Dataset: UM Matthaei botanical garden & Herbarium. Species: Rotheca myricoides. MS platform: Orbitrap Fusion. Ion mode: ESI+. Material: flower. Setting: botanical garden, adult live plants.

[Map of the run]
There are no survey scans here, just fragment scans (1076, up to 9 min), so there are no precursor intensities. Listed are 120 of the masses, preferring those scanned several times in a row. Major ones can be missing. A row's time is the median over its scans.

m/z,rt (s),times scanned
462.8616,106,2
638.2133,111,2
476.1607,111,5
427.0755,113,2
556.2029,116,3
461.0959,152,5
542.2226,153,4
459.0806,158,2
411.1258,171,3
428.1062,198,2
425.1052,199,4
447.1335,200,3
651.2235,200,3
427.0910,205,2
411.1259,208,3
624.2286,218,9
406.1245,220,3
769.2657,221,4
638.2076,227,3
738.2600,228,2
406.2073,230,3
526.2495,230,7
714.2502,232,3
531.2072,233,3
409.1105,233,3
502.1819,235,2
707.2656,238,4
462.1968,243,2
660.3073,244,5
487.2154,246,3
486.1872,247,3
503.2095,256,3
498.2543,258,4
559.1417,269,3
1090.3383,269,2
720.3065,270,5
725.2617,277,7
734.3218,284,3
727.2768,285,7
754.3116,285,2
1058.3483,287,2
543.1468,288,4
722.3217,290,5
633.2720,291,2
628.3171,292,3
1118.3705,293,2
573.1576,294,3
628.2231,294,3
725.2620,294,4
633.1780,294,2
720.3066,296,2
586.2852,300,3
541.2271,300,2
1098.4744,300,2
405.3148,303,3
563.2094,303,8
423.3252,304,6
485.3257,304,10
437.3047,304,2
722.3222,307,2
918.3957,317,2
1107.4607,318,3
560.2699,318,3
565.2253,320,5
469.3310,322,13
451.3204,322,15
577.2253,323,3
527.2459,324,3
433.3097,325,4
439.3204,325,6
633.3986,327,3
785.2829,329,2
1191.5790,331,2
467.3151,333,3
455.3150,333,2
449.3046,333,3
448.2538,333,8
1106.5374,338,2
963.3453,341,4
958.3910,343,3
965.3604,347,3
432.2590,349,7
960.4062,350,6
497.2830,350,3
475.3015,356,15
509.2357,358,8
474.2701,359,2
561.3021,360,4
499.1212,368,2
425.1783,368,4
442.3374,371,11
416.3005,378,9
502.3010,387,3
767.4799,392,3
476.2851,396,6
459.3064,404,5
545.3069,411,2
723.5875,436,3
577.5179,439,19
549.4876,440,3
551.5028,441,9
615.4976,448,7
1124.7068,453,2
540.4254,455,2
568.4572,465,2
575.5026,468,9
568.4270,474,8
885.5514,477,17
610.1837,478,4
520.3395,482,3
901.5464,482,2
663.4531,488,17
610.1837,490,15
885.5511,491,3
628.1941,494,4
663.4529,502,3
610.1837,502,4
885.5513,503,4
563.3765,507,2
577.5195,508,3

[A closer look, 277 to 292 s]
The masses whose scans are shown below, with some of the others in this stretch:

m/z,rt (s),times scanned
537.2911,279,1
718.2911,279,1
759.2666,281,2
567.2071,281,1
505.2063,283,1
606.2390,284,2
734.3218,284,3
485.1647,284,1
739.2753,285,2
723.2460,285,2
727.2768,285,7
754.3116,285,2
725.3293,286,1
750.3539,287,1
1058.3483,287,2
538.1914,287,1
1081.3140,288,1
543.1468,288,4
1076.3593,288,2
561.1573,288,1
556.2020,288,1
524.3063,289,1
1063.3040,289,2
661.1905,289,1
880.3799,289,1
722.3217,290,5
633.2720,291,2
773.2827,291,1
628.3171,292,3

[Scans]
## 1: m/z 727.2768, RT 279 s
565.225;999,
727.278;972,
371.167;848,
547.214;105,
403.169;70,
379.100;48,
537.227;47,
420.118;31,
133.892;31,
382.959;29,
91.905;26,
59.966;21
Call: Likely formula C32H48O17 ([M+Na]+, ion C32H48NaO17+). (p = 0.99)

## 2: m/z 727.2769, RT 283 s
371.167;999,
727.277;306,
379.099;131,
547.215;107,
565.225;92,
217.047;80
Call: Likely formula C32H48O17 ([M+Na]+, ion C32H48NaO17+). (p = 0.97)

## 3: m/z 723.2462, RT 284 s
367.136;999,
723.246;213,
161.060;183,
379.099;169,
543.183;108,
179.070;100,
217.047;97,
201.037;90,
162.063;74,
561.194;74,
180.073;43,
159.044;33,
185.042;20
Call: Likely formula C32H44O17 ([M+Na]+, ion C32H44NaO17+). (p = 0.98)

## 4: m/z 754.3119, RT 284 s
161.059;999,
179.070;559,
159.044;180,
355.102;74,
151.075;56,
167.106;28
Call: Tentative formulas, best first: C32H52NO19+ 0.90. If right, neutral C32H48O19, [M+NH4]+.

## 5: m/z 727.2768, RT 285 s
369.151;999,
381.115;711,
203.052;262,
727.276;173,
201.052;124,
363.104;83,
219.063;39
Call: Likely formula C32H48O17 ([M+Na]+, ion C32H48NaO17+). (p = 0.98) Class: Prenol lipids.

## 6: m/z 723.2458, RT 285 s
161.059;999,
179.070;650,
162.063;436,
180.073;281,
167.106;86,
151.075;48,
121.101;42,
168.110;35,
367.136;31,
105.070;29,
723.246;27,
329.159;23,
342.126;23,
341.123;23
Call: Likely formula C32H44O17 ([M+Na]+, ion C32H44NaO17+). A better scan would help confirm this. (p = 0.93)

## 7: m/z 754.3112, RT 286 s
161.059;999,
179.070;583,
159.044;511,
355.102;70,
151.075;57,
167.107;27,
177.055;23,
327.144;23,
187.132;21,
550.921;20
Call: Tentative formulas, best first: C32H52NO19+ 0.71. If right, neutral C32H48O19, [M+NH4]+. Low-mass fragments fit 151.075 C9H11O2+.

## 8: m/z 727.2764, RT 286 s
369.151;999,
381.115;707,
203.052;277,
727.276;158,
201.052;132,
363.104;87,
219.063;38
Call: Likely formula C32H48O17 ([M+Na]+, ion C32H48NaO17+). (p = 0.98)

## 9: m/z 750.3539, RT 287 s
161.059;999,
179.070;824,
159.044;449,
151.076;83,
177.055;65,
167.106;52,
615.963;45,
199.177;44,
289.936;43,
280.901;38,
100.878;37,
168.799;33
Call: Tentative formulas, best first: C34H56NO17+ 0.75. If right, neutral C34H52O17, [M+NH4]+. Low-mass fragments fit 151.076 C9H11O2+.

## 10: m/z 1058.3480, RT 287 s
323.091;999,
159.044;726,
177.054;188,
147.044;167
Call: [2M+NH4]+ of C25H28O12; a weak lead is C=C1C(OC(=O)C=Cc2ccc(O)cc2)CC2(O)C(C=O)=COC(OC3OC(CO)C(O)C(O)C3O)C12 or something close to it. Another ion of the same compound would help confirm this. (p = 0.51)

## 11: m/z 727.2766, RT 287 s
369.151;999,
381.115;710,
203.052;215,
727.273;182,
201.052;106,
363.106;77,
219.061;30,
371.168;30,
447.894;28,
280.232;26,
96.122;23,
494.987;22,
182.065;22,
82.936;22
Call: Likely formula C32H48O17 ([M+Na]+, ion C32H48NaO17+). (p = 0.98)

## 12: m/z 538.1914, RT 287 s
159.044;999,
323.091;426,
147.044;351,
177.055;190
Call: Comes out with scan 10, and the two masses fit one molecule, C25H28O12, as [2M+NH4]+ there and [M+NH4]+ here. So this ion is probably C25H32NO12+.

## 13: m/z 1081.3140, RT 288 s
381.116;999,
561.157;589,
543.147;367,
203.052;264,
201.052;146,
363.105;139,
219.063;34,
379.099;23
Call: Best ion formula, uncertain: C50H58NaO25+. Another ion of the same compound would help confirm this. (p = 0.80)

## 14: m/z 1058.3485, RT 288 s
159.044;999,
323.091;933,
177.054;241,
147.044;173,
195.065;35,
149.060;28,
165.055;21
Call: [2M+NH4]+ of C25H28O12; a weak lead is C=C1C(OC(=O)C=Cc2ccc(O)cc2)CC2(O)C(C=O)=COC(OC3OC(CO)C(O)C(O)C3O)C12 or something close to it. Another ion of the same compound would help confirm this. (p = 0.51)

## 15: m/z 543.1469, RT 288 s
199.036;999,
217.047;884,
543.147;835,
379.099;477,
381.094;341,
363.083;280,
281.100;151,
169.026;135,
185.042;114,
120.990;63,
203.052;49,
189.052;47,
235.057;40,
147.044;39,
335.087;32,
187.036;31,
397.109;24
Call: [M+Na]+ of C25H28O12; a weak lead is C=C1C(OC(=O)C=Cc2ccc(O)cc2)CC2(O)C(C=O)=COC(OC3OC(CO)C(O)C(O)C3O)C12 or something close to it. (p = 0.52).
Possible structures for C25H28O12 [M+Na]+ (probability):
  C=C1C(OC(=O)C=Cc2ccc(O)cc2)CC2(O)C(C=O)=COC(OC3OC(CO)C(O)C(O)C3O)C12, p=32%
  O=C(C=Cc1ccc(O)cc1)OCC1=CCC2C(C(=O)O)=COC(OC3OC(CO)C(O)C(O)C3O)C12, p=6%
  none of these, p=62%

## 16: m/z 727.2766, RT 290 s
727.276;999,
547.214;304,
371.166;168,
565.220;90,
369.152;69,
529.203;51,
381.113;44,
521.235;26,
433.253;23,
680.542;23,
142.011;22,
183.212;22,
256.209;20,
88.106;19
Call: Likely formula C32H48O17 ([M+Na]+, ion C32H48NaO17+). A better scan would help confirm this. (p = 0.86)

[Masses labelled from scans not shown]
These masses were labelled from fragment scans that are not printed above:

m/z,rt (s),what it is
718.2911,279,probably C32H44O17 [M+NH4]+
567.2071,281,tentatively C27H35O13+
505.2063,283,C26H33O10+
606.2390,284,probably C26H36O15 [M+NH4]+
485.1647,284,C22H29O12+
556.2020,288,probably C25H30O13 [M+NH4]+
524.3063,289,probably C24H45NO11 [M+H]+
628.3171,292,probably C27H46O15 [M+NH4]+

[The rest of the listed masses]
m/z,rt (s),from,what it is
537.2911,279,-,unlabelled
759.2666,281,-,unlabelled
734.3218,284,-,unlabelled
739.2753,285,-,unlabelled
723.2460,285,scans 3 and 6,probably C32H44O17 [M+Na]+
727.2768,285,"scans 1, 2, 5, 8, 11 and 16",probably C32H48O17 [M+Na]+
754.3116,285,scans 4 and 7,unlabelled
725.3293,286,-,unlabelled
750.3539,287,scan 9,unlabelled
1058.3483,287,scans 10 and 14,"tentatively C=C1C(OC(=O)C=Cc2ccc(O)cc2)CC2(O)C(C=O)=COC(OC3OC(CO)C(O)C(O)C3O)C12 or an isomer, C25H28O12 [2M+NH4]+"
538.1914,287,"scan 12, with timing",probably [M+NH4]+ of the molecule that gives 543.1468 (C25H28O12)
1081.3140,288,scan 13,tentatively C50H58NaO25+
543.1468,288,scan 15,"tentatively C=C1C(OC(=O)C=Cc2ccc(O)cc2)CC2(O)C(C=O)=COC(OC3OC(CO)C(O)C(O)C3O)C12 or an isomer, C25H28O12 [M+Na]+"
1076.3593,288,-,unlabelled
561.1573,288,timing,probably [M+Na]+ of the molecule that gives 556.2020 (C25H30O13)
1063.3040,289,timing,probably [2M+Na]+ of the molecule that gives 543.1468 (C25H28O12)
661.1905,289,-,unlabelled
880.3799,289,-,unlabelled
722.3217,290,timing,probably [M+NH4]+ of the molecule that gives 727.2768 (C32H48O17)
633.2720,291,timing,probably [M+Na]+ of the molecule that gives 628.3171 (C27H46O15)
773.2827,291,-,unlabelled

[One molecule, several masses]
- At 285 s, 2 masses probably come from one molecule, C32H48O17: 727.2768 [M+Na]+ and 722.3217 [M+NH4]+.
- At 288 s, 3 masses probably come from one molecule, tentatively C=C1C(OC(=O)C=Cc2ccc(O)cc2)CC2(O)C(C=O)=COC(OC3OC(CO)C(O)C(O)C3O)C12 or an isomer (C25H28O12): 543.1468 [M+Na]+, 538.1914 [M+NH4]+ and 1063.3040 [2M+Na]+.
- At 288 s, 2 masses probably come from one molecule, C25H30O13: 556.2020 [M+NH4]+ and 561.1573 [M+Na]+.
- At 292 s, 2 masses probably come from one molecule, C27H46O15: 628.3171 [M+NH4]+ and 633.2720 [M+Na]+.